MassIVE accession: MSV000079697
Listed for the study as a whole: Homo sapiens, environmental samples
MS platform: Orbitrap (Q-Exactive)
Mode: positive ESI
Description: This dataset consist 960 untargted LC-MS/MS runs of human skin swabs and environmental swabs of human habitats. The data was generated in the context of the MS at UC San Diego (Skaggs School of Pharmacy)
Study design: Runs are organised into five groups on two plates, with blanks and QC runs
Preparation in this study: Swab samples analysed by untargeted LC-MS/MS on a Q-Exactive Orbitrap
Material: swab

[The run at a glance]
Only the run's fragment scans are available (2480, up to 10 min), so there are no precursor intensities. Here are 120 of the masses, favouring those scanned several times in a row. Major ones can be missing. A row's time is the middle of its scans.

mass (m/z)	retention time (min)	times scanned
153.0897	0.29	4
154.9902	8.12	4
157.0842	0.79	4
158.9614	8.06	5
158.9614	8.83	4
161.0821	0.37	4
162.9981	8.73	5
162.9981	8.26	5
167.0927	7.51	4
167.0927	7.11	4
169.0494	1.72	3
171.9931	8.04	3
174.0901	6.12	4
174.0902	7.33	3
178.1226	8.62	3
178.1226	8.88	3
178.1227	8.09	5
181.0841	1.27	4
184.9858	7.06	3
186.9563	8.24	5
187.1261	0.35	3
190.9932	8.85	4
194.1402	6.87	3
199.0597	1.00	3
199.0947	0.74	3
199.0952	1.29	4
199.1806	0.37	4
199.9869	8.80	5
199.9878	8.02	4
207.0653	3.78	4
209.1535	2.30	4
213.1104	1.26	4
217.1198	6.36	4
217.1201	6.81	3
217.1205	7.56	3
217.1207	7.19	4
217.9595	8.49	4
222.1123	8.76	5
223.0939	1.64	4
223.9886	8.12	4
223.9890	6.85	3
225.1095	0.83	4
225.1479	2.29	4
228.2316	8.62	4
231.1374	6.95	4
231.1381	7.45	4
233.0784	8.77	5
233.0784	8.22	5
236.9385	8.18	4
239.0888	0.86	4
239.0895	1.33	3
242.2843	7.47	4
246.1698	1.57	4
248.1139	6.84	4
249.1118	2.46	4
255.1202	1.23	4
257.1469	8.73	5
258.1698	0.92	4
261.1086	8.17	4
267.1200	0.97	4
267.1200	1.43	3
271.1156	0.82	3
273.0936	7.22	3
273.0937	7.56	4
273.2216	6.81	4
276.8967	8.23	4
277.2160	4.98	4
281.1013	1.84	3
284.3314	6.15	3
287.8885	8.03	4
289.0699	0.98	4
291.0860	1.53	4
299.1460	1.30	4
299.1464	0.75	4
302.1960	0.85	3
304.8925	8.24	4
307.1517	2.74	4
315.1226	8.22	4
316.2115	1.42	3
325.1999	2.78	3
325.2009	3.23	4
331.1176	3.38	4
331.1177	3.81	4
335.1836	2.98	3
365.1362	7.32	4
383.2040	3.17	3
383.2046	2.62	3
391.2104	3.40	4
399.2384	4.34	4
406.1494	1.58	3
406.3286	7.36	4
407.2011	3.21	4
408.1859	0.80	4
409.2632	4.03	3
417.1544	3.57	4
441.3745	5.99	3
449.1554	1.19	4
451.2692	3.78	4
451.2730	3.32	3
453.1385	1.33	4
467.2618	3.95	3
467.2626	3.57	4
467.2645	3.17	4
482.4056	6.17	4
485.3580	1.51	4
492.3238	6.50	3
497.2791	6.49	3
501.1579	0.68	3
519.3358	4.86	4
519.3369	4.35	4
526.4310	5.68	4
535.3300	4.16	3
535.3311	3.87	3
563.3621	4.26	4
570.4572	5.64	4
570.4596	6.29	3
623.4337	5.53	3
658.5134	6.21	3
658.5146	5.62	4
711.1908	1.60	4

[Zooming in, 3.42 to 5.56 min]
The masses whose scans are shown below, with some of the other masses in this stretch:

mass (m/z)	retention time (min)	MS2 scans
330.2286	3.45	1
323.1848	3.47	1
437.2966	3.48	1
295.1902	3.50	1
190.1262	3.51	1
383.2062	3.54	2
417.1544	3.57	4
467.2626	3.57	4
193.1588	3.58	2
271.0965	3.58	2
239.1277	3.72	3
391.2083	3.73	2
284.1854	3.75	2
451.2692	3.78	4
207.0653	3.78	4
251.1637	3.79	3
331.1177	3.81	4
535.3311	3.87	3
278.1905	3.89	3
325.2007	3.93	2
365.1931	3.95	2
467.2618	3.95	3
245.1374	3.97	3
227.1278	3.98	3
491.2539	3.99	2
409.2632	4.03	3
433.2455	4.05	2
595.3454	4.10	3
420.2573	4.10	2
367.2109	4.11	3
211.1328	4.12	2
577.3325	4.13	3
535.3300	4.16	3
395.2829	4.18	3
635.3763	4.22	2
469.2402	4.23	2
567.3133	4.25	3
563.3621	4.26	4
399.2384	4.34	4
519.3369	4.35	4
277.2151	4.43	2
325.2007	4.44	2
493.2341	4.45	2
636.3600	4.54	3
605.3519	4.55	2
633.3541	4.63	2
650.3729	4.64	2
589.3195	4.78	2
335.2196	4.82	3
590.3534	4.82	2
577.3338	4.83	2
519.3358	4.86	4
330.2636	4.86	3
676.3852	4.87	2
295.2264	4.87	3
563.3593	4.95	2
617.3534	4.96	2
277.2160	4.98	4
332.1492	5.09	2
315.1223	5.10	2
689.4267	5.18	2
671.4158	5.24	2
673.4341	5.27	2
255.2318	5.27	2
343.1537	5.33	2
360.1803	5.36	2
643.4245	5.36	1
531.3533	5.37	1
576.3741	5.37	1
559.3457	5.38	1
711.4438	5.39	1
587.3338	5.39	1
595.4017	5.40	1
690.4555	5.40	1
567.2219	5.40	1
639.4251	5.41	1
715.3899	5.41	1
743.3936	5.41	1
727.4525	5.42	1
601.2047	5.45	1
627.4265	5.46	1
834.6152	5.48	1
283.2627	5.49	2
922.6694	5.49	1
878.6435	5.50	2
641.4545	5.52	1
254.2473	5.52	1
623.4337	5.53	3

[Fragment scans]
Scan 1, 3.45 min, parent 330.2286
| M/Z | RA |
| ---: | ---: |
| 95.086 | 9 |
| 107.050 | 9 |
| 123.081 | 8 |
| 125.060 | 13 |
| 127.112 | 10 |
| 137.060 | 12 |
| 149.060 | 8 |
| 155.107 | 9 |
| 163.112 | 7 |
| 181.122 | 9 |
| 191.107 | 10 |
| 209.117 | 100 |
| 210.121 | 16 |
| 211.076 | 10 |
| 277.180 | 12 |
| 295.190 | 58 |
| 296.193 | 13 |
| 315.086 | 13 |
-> C17H32NO5+; most likely C17H28O5 as [M+NH4]+. No structure assigned. Some main peaks are unassigned, so the spectrum may be mixed.

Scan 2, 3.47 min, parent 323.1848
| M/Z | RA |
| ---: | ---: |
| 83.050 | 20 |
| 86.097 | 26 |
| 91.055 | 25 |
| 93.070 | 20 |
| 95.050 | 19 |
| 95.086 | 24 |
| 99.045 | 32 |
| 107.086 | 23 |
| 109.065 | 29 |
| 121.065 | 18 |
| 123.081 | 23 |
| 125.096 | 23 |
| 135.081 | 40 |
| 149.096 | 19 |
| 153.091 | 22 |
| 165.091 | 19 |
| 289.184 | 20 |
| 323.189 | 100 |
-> By mass alone: 121.065 C8H9O+, 109.065 C7H9O+, 107.086 C8H11+, 99.045 C5H7O2+, 95.086 C7H11+, 95.050 C6H7O+, 93.070 C7H9+, 91.055 C7H7+, 86.097 C5H12N+, 83.050 C5H7O+. Possible markers: 91.055 (benzyl or tropylium), 86.097 (leucine or isoleucine immonium).

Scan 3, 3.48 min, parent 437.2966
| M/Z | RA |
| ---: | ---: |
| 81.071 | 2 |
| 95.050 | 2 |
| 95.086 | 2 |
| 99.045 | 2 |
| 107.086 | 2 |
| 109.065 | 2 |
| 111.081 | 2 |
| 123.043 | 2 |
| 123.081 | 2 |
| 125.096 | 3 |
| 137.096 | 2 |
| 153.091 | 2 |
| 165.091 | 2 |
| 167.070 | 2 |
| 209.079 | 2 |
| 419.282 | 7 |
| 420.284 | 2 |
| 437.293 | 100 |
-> By mass alone: 137.096 C9H13O+, 111.081 C7H11O+, 109.065 C7H9O+, 107.086 C8H11+, 99.045 C5H7O2+, 95.086 C7H11+, 95.050 C6H7O+, 81.071 C6H9+.

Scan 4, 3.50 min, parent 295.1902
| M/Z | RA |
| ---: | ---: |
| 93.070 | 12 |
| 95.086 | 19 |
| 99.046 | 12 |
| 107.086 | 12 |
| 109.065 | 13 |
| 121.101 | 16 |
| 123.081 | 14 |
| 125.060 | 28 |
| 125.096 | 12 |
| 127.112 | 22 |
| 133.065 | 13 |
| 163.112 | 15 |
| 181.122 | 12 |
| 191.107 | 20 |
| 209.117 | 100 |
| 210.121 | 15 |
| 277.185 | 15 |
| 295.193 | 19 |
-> C17H27O4+; most likely C17H26O4 as [M+H]+. No structure assigned.
Peak assignments:
- 93.070 C7H9+
- 95.086 C7H11+
- 107.086 C8H11+
- 109.065 C7H9O+
- 125.060 C7H9O2+
- 127.112 C8H15O+
- 133.065 C9H9O+
- 163.112 C11H15O+
- 181.122 C11H17O2+
- 191.107 C12H15O2+
- 209.117 C12H17O3+
- 295.193 C17H27O4+ precursor

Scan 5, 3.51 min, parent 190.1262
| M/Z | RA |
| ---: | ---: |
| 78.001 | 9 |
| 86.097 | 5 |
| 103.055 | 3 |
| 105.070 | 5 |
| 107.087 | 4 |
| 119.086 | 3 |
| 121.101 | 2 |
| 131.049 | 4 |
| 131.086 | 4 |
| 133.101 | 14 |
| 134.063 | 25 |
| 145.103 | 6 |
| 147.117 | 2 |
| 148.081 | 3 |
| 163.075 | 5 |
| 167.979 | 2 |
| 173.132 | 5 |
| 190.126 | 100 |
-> Tentative composition C9H20NOS+.

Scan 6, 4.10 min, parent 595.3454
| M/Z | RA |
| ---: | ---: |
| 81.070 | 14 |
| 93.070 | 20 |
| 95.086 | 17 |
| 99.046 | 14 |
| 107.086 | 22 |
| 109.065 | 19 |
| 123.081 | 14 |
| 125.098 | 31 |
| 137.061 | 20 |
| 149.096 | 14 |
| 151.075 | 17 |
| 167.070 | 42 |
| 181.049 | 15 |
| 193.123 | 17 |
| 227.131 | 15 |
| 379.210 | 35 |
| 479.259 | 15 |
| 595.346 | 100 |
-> Tentative composition C30H52NaO10+. A better scan would help confirm this.

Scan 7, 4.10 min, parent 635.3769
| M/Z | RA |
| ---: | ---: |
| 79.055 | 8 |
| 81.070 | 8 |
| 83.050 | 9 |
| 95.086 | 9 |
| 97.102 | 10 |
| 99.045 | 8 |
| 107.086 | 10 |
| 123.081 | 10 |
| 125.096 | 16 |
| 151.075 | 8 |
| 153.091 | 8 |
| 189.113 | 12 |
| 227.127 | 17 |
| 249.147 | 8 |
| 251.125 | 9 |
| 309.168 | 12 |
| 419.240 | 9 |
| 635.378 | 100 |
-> Tentative composition C35H55O10+. A better scan would help confirm this.
Peak assignments:
- 79.055 C6H7+
- 81.070 C6H9+
- 83.050 C5H7O+
- 95.086 C7H11+
- 97.102 C7H13+
- 99.045 C5H7O2+
- 107.086 C8H11+
- 151.075 C9H11O2+
- 227.127 C12H19O4+
- 635.378 C35H55O10+ precursor

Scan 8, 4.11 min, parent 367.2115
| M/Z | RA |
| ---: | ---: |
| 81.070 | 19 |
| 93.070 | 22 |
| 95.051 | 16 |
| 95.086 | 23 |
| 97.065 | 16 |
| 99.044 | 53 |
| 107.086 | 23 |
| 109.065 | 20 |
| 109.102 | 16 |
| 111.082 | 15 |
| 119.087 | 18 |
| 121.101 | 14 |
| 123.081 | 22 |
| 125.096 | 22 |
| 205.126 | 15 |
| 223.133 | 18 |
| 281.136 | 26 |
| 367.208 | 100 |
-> By mass alone: 109.102 C8H13+, 109.065 C7H9O+, 107.086 C8H11+, 99.044 C5H7O2+, 97.065 C6H9O+, 95.086 C7H11+, 93.070 C7H9+, 81.070 C6H9+.

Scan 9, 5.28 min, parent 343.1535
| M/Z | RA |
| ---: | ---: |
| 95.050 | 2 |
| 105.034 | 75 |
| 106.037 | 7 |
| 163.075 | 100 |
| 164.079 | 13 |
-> [M+H]+ of C20H22O5; best candidate, uncertain: Di(propylene glycol) dibenzoate, CC(COCC(C)OC(=O)c1ccccc1)OC(=O)c1ccccc1. Likely class: Benzene and substituted derivatives.
Peak assignments:
- 105.034 C7H5O+
- 163.075 C10H11O2+
Chance of each structure for C20H22O5 [M+H]+:
- Di(propylene glycol) dibenzoate, CC(COCC(C)OC(=O)c1ccccc1)OC(=O)c1ccccc1 (0.61)
- 2-(2-benzoyloxypropoxy)propyl benzoate, CC(COC(=O)c1ccccc1)OCC(C)OC(=O)c1ccccc1 (0.11)
- 3-(3-benzoyloxypropoxy)propyl benzoate, O=C(OCCCOCCCOC(=O)c1ccccc1)c1ccccc1 (0.10)
- 2-(1-benzoyloxypropan-2-yloxy)propyl benzoate, CC(COC(=O)c1ccccc1)OC(C)COC(=O)c1ccccc1 (0.09)
- not listed (0.09)

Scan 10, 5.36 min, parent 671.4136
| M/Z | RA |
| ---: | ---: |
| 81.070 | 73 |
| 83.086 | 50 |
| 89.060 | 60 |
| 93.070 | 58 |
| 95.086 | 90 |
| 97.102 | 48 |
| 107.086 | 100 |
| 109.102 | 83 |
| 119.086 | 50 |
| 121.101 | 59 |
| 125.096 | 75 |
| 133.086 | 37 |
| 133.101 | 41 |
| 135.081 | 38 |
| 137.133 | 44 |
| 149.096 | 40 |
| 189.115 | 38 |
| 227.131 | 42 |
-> By mass alone: 137.133 C10H17+, 119.086 C9H11+, 109.102 C8H13+, 107.086 C8H11+, 97.102 C7H13+, 95.086 C7H11+, 93.070 C7H9+, 89.060 C4H9O2+, 83.086 C6H11+, 81.070 C6H9+. Possible markers: 89.060 (polyethylene glycol unit).

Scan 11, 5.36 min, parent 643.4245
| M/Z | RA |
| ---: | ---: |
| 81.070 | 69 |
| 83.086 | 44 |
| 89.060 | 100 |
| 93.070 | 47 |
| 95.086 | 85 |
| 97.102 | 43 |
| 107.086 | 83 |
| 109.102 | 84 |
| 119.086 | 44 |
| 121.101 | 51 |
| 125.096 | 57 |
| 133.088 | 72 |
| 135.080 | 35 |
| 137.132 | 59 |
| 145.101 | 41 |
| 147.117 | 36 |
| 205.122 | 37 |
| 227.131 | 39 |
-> Formula candidates: C31H63O13+ 0.84. Top candidate: [M+H]+ of C31H62O13. Assuming C31H63O13+: fragments: 205.122 C13H17O2+, 147.117 C11H15+, 145.101 C11H13+, 137.132 C10H17+, 119.086 C9H11+, 109.102 C8H13+, 107.086 C8H11+, 97.102 C7H13+, 95.086 C7H11+, 93.070 C7H9+, 89.060 C4H9O2+, 83.086 C6H11+, 81.070 C6H9+.

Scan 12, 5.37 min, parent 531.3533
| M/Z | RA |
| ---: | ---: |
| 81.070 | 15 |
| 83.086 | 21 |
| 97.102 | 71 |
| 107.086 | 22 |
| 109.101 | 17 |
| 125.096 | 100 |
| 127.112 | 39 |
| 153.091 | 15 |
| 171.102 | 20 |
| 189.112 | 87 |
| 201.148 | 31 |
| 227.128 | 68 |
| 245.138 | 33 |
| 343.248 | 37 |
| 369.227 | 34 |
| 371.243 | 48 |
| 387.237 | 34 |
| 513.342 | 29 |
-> Tentative composition C28H51O9+.
Peak assignments:
- 81.070 C6H9+
- 83.086 C6H11+
- 97.102 C7H13+
- 107.086 C8H11+
- 109.101 C8H13+
- 127.112 C8H15O+
- 171.102 C9H15O3+
- 189.112 C9H17O4+
- 201.148 C11H21O3+
- 227.128 C12H19O4+
- 245.138 C12H21O5+
- 343.248 C19H35O5+
- 369.227 C20H33O6+
- 371.243 C20H35O6+
- 387.237 C20H35O7+
- 513.342 C28H49O8+

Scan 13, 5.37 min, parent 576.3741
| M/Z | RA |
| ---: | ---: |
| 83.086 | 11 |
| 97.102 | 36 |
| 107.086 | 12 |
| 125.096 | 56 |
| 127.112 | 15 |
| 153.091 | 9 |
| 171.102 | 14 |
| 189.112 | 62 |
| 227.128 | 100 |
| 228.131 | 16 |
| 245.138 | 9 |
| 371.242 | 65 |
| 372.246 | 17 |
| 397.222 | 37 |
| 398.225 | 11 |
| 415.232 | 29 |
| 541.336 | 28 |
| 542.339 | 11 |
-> Tentative composition C29H54NO10+.
Peak assignments:
- 83.086 C6H11+
- 97.102 C7H13+
- 107.086 C8H11+
- 127.112 C8H15O+
- 171.102 C9H15O3+
- 189.112 C9H17O4+
- 227.128 C12H19O4+
- 245.138 C12H21O5+
- 371.242 C20H35O6+
- 415.232 C21H35O8+
- 541.336 C29H49O9+

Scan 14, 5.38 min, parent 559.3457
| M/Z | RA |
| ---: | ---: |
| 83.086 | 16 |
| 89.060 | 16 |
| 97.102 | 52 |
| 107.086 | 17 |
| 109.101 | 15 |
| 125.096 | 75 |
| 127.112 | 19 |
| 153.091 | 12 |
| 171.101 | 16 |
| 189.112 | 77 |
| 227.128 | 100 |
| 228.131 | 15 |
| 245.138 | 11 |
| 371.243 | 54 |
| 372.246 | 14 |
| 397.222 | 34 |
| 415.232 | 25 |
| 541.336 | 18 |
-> Tentative composition C29H51O10+.
Peak assignments:
- 83.086 C6H11+
- 89.060 C4H9O2+
- 97.102 C7H13+
- 107.086 C8H11+
- 109.101 C8H13+
- 127.112 C8H15O+
- 171.101 C9H15O3+
- 189.112 C9H17O4+
- 227.128 C12H19O4+
- 245.138 C12H21O5+
- 371.243 C20H35O6+
- 397.222 C21H33O7+
- 415.232 C21H35O8+
- 541.336 C29H49O9+

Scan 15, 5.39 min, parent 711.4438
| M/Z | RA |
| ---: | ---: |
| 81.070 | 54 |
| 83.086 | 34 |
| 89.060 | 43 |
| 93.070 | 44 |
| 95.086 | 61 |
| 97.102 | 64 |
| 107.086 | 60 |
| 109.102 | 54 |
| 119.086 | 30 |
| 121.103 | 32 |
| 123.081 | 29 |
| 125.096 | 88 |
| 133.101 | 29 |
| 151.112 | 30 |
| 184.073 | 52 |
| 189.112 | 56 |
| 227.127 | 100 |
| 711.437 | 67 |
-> Formula candidates: C35H68O12P+ 0.54. Top candidate: [M+H]+ of C35H67O12P. Assuming C35H68O12P+: fragments: 227.127 C12H19O4+, 189.112 C9H17O4+, 151.112 C10H15O+, 119.086 C9H11+, 109.102 C8H13+, 107.086 C8H11+, 97.102 C7H13+, 95.086 C7H11+, 93.070 C7H9+, 89.060 C4H9O2+, 83.086 C6H11+, 81.070 C6H9+.

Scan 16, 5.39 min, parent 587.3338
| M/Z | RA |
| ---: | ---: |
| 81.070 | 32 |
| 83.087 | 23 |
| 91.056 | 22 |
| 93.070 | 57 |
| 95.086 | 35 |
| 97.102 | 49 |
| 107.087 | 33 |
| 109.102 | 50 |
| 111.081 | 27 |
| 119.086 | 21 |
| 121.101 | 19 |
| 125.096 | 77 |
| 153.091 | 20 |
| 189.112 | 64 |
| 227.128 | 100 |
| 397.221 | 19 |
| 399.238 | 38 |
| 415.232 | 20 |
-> By mass alone: 119.086 C9H11+, 111.081 C7H11O+, 109.102 C8H13+, 97.102 C7H13+, 95.086 C7H11+, 93.070 C7H9+, 81.070 C6H9+.

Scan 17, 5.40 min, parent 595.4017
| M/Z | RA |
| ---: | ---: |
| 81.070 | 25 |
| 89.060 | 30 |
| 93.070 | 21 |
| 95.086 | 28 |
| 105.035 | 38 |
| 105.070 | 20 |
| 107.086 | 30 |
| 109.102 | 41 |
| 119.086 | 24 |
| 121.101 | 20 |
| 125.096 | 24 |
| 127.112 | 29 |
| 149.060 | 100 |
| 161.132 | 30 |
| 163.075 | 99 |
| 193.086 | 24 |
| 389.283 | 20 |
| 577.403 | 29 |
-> By mass alone: 161.132 C12H17+, 127.112 C8H15O+, 119.086 C9H11+, 109.102 C8H13+, 107.086 C8H11+, 105.070 C8H9+, 95.086 C7H11+, 93.070 C7H9+, 89.060 C4H9O2+, 81.070 C6H9+. Possible markers: 89.060 (polyethylene glycol unit).

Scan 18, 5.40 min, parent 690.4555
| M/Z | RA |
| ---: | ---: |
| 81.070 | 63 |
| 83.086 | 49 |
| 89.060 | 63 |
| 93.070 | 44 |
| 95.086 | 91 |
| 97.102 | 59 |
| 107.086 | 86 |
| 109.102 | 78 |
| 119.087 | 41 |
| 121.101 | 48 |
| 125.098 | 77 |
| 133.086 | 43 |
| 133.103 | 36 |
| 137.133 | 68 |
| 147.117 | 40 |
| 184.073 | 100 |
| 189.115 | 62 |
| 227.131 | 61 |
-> Formula candidates: C39H64NO9+ 0.19. By mass alone: 147.117 C11H15+, 137.133 C10H17+, 109.102 C8H13+, 107.086 C8H11+, 97.102 C7H13+, 95.086 C7H11+, 93.070 C7H9+, 89.060 C4H9O2+, 83.086 C6H11+, 81.070 C6H9+. Possible markers: 89.060 (polyethylene glycol unit).

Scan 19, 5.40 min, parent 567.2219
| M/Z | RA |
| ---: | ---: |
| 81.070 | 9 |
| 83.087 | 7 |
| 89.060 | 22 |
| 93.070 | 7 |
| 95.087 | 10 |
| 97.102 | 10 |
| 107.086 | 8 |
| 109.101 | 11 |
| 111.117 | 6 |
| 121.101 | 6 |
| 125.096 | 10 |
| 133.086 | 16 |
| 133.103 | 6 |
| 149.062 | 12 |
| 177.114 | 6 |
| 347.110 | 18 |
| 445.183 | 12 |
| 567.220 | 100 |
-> By mass alone: 111.117 C8H15+, 109.101 C8H13+, 107.086 C8H11+, 97.102 C7H13+, 93.070 C7H9+, 89.060 C4H9O2+, 81.070 C6H9+. Possible markers: 89.060 (polyethylene glycol unit).

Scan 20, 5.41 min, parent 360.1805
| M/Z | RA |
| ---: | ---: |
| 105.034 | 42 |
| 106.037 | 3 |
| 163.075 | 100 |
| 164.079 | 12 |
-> Elutes with scan 9, and the two masses fit one molecule, C20H22O5, as [M+H]+ there and [M+NH4]+ here. [M+NH4]+ of C20H22O5; best candidate, uncertain: Di(propylene glycol) dibenzoate, CC(COCC(C)OC(=O)c1ccccc1)OC(=O)c1ccccc1. Likely class: Benzene and substituted derivatives.
Peak assignments:
- 105.034 C7H5O+
- 163.075 C10H11O2+
Chance of each structure for C20H22O5 [M+NH4]+:
- Di(propylene glycol) dibenzoate, CC(COCC(C)OC(=O)c1ccccc1)OC(=O)c1ccccc1 (0.63)
- 2-(2-benzoyloxypropoxy)propyl benzoate, CC(COC(=O)c1ccccc1)OCC(C)OC(=O)c1ccccc1 (0.14)
- 2-(1-benzoyloxypropan-2-yloxy)propyl benzoate, CC(COC(=O)c1ccccc1)OC(C)COC(=O)c1ccccc1 (0.06)
- 3-(3-benzoyloxypropoxy)propyl benzoate, O=C(OCCCOCCCOC(=O)c1ccccc1)c1ccccc1 (0.04)
- not listed (0.13)

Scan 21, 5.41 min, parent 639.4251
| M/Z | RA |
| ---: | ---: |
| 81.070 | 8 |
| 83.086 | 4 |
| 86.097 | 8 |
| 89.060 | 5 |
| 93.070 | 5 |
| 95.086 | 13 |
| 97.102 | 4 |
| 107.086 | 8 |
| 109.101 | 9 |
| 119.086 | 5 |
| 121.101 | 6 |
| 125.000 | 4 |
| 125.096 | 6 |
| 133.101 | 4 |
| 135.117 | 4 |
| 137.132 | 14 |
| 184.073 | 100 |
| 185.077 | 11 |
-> By mass alone: 137.132 C10H17+, 109.101 C8H13+, 107.086 C8H11+, 95.086 C7H11+, 93.070 C7H9+, 86.097 C5H12N+, 81.070 C6H9+.

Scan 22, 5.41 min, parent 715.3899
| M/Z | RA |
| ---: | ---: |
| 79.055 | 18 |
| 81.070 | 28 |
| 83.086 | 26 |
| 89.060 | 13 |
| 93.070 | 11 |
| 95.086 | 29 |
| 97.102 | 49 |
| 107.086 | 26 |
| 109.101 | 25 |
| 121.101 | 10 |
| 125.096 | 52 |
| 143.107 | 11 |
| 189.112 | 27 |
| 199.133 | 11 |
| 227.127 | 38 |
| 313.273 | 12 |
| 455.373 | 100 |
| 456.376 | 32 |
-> Formula candidates: C36H59O14+ 0.70. Top candidate: [M+H]+ of C36H58O14. Assuming C36H59O14+: fragment formulas: 455.373 C27H51O5+, 313.273 C19H37O3+, 227.127 C12H19O4+, 199.133 C11H19O3+, 189.112 C9H17O4+, 143.107 C8H15O2+, 109.101 C8H13+, 107.086 C8H11+, 97.102 C7H13+, 95.086 C7H11+, 93.070 C7H9+, 89.060 C4H9O2+, 83.086 C6H11+, 81.070 C6H9+, 79.055 C6H7+.

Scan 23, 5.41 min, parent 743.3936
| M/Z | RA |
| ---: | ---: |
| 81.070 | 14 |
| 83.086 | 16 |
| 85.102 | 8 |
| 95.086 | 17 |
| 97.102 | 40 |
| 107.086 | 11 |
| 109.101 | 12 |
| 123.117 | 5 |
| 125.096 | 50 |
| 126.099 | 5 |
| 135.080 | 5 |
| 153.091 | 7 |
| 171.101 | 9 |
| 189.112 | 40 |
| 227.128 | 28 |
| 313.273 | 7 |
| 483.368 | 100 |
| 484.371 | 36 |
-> Tentatively the lipid PI 25:1;O2 (C34H63O15P, [M+H]+). A better scan would help confirm this.
Peak assignments:
- 81.070 C6H9+
- 83.086 C6H11+
- 85.102 C6H13+
- 95.086 C7H11+
- 97.102 C7H13+
- 107.086 C8H11+
- 109.101 C8H13+
- 123.117 C9H15+
- 171.101 C9H15O3+
- 189.112 C9H17O4+
- 227.128 C12H19O4+
- 313.273 C19H37O3+
- 483.368 C28H51O6+

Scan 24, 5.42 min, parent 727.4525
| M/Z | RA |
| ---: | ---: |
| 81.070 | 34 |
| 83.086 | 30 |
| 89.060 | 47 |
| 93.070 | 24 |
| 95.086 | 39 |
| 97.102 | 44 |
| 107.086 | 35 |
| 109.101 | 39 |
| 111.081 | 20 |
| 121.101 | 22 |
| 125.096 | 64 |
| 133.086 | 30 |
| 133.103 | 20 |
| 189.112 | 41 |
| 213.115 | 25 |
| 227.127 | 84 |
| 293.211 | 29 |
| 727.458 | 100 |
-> Formula candidates: C41H63N2O9+ 0.16. By mass alone: 111.081 C7H11O+, 109.101 C8H13+, 107.086 C8H11+, 97.102 C7H13+, 95.086 C7H11+, 93.070 C7H9+, 89.060 C4H9O2+, 83.086 C6H11+, 81.070 C6H9+. Possible markers: 89.060 (polyethylene glycol unit).

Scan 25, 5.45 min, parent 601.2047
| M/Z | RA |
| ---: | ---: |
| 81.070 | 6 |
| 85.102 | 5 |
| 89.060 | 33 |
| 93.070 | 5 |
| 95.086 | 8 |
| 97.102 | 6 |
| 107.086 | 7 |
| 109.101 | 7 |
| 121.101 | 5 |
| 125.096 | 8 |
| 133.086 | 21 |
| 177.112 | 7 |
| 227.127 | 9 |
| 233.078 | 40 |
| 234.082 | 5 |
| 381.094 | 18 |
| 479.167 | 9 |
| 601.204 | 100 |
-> C32H34NaO10+; most likely C32H34O10 as [M+Na]+. No structure assigned. This ion alone may not settle the call.
Peak assignments:
- 81.070 C6H9+
- 85.102 C6H13+
- 89.060 C4H9O2+
- 93.070 C7H9+
- 95.086 C7H11+
- 97.102 C7H13+
- 107.086 C8H11+
- 109.101 C8H13+
- 177.112 C8H17O4+
- 227.127 C12H19O4+
- 233.078 C11H14NaO4+
- 381.094 C19H18NaO7+
- 479.167 C25H28NaO8+
- 601.204 C32H34NaO10+ precursor

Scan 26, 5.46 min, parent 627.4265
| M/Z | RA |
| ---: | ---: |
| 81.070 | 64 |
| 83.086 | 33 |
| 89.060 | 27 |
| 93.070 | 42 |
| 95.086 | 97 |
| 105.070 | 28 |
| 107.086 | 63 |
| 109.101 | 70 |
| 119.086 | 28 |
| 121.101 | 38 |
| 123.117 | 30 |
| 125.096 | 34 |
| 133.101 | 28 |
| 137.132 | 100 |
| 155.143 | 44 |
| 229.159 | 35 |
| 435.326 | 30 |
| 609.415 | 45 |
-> Tentative composition C38H59O7+.
Peak assignments:
- 81.070 C6H9+
- 83.086 C6H11+
- 93.070 C7H9+
- 95.086 C7H11+
- 105.070 C8H9+
- 107.086 C8H11+
- 109.101 C8H13+
- 119.086 C9H11+
- 123.117 C9H15+
- 137.132 C10H17+
- 155.143 C10H19O+
- 229.159 C16H21O+
- 435.326 C30H43O2+
- 609.415 C38H57O6+

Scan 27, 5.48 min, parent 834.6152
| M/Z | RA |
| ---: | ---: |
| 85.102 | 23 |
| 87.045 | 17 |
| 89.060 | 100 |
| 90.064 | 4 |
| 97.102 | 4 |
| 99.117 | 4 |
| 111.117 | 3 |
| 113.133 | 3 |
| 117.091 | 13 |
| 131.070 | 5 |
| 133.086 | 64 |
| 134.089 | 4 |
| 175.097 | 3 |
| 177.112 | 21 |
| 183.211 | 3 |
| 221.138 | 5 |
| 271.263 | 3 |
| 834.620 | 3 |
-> Tentatively CCCCCCCCCCCCCOCCOCCOCCOCCOCCOCCOCCOCCOCCOCCOCCOCCOCCOCCO or a related isomer (C41H84O15, [M+NH4]+). Likely class: Organooxygen compounds.
Peak assignments:
- 85.102 C6H13+
- 87.045 C4H7O2+
- 89.060 C4H9O2+
- 117.091 C6H13O2+
- 131.070 C6H11O3+
- 177.112 C8H17O4+
- 221.138 C10H21O5+
- 834.620 C41H88NO15+ precursor
Chance of each structure for C41H84O15 [M+NH4]+:
- CCCCCCCCCCCCCOCCOCCOCCOCCOCCOCCOCCOCCOCCOCCOCCOCCOCCOCCO (0.37)
- CC(C)CCCCCCCCCCOCCOCCOCCOCCOCCOCCOCCOCCOCCOCCOCCOCCOCCOCCO (0.05)
- not listed (0.58)

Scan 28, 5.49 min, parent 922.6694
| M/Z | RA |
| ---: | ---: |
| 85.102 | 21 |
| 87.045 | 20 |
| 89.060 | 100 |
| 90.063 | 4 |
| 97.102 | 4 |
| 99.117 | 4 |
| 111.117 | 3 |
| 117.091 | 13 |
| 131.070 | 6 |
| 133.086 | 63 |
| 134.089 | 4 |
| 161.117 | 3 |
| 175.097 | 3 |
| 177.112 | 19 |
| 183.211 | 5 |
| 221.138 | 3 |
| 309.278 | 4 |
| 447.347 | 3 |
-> C45H96NO17+; most likely C45H92O17 as [M+NH4]+. No structure assigned. Likely class: Organooxygen compounds.
Peak assignments:
- 85.102 C6H13+
- 87.045 C4H7O2+
- 89.060 C4H9O2+
- 97.102 C7H13+
- 99.117 C7H15+
- 117.091 C6H13O2+
- 131.070 C6H11O3+
- 177.112 C8H17O4+
- 183.211 C13H27+
Chance of each structure for C45H92O17 [M+NH4]+:
- CCCCCCCCCCOCC(C)OCC(C)OCC(C)OCCOCCOCCOCCOCCOCCOCCOCCOCCOCCOCCOCCOCCO (in silico) (0.17)
- not listed (0.83)

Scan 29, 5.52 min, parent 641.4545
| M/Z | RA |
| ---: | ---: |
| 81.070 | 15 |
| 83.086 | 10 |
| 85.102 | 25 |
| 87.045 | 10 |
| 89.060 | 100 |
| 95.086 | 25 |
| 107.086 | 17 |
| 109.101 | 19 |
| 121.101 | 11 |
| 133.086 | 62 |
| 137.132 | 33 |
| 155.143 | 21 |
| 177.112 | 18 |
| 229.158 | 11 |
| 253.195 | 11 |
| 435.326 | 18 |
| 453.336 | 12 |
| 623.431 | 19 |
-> By mass alone: 155.143 C10H19O+, 137.132 C10H17+, 109.101 C8H13+, 107.086 C8H11+, 95.086 C7H11+, 89.060 C4H9O2+, 87.045 C4H7O2+, 85.102 C6H13+, 83.086 C6H11+, 81.070 C6H9+. Possible markers: 89.060 (polyethylene glycol unit).

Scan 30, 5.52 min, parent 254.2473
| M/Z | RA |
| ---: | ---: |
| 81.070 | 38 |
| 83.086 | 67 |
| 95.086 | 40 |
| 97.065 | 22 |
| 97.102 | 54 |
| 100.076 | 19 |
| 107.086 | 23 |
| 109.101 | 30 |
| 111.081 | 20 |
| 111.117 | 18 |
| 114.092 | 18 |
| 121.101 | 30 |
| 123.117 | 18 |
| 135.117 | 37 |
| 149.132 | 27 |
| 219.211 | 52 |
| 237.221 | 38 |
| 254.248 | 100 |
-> C16H32NO+; most likely C16H31NO as [M+H]+. No structure assigned. Likely class: Fatty Acyls.
Peak assignments:
- 81.070 C6H9+
- 83.086 C6H11+
- 95.086 C7H11+
- 97.065 C6H9O+
- 97.102 C7H13+
- 100.076 C5H10NO+
- 107.086 C8H11+
- 109.101 C8H13+
- 111.081 C7H11O+
- 111.117 C8H15+
- 114.092 C6H12NO+
- 123.117 C9H15+
- 135.117 C10H15+
- 219.211 C16H27+
- 237.221 C16H29O+
- 254.248 C16H32NO+ precursor

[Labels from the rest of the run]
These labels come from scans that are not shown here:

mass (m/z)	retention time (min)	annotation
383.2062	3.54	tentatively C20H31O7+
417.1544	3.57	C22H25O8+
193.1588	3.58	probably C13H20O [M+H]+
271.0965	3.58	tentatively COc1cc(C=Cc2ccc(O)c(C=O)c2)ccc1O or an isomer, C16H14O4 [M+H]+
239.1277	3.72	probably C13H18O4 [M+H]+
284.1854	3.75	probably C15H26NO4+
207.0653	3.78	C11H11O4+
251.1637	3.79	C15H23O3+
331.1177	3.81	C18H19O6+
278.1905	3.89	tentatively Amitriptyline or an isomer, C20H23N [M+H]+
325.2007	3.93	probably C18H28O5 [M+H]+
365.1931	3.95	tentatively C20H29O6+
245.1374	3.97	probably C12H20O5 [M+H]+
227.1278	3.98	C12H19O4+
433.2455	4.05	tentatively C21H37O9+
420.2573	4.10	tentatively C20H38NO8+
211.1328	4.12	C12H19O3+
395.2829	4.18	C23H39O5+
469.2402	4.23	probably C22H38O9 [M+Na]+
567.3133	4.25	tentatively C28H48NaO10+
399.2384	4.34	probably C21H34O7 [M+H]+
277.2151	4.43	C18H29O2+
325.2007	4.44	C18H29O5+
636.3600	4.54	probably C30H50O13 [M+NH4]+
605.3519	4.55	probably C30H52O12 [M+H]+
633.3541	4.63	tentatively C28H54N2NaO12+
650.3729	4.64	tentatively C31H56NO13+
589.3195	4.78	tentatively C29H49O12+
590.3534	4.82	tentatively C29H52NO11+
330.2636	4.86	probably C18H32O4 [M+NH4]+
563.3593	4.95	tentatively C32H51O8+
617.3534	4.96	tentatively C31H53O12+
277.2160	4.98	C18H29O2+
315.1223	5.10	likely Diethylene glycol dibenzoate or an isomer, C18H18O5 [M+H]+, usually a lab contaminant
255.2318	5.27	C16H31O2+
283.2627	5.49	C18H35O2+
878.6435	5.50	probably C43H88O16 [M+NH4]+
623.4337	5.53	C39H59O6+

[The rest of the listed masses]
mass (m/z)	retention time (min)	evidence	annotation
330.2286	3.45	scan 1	probably C17H28O5 [M+NH4]+ (the spectrum may be mixed)
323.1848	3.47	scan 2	no label
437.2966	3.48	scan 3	no label
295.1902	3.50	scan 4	probably C17H26O4 [M+H]+
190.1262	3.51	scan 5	tentatively C9H20NOS+
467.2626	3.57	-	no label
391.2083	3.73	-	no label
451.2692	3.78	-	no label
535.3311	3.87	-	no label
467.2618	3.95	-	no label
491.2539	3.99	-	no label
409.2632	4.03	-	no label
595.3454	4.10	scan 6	tentatively C30H52NaO10+
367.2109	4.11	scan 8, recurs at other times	no label (perhaps background, or a peak's tail)
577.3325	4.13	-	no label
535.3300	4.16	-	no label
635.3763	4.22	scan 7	tentatively C35H55O10+
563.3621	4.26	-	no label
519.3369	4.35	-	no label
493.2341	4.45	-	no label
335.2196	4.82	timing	probably [M+Na]+ of the molecule that gives 330.2636 (C18H32O4)
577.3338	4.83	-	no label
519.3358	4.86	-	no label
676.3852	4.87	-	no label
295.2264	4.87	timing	probably [M+H-H2O]+ of the molecule that gives 330.2636 (C18H32O4)
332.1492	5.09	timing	probably [M+NH4]+ of the molecule that gives 315.1223 (likely Diethylene glycol dibenzoate or an isomer), usually a lab contaminant
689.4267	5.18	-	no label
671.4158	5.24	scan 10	no label
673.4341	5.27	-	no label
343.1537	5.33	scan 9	tentatively Di(propylene glycol) dibenzoate, C20H22O5 [M+H]+, usually a lab contaminant
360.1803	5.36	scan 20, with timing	probably [M+NH4]+ of the molecule that gives 343.1537 (tentatively Di(propylene glycol) dibenzoate), usually a lab contaminant
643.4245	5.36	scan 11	no label
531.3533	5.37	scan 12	tentatively C28H51O9+
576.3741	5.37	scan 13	tentatively C29H54NO10+
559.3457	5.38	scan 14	tentatively C29H51O10+
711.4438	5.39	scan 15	no label
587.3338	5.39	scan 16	no label
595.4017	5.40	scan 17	no label
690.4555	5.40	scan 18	no label
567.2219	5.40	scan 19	no label
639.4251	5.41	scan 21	no label
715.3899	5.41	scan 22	no label
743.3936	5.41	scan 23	tentatively PI 25:1;O2, C34H63O15P [M+H]+
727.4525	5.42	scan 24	no label
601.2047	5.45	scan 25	probably C32H34O10 [M+Na]+
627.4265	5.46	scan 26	tentatively C38H59O7+
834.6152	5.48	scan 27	tentatively CCCCCCCCCCCCCOCCOCCOCCOCCOCCOCCOCCOCCOCCOCCOCCOCCOCCOCCO or an isomer, C41H84O15 [M+NH4]+, usually a lab contaminant
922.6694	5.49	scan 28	probably C45H92O17 [M+NH4]+
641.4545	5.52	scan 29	no label
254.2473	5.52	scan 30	probably C16H31NO [M+H]+

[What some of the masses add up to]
- At 4.86 min, 3 masses probably come from one molecule, C18H32O4: 330.2636 [M+NH4]+, 335.2196 [M+Na]+ and 295.2264 [M+H-H2O]+.
- At 5.10 min, 2 masses probably come from one molecule, likely Diethylene glycol dibenzoate or an isomer (C18H18O5), usually a lab contaminant: 315.1223 [M+H]+ and 332.1492 [M+NH4]+.
- At 5.33 min, 2 masses probably come from one molecule, tentatively Di(propylene glycol) dibenzoate (C20H22O5), usually a lab contaminant: 343.1537 [M+H]+ and 360.1803 [M+NH4]+.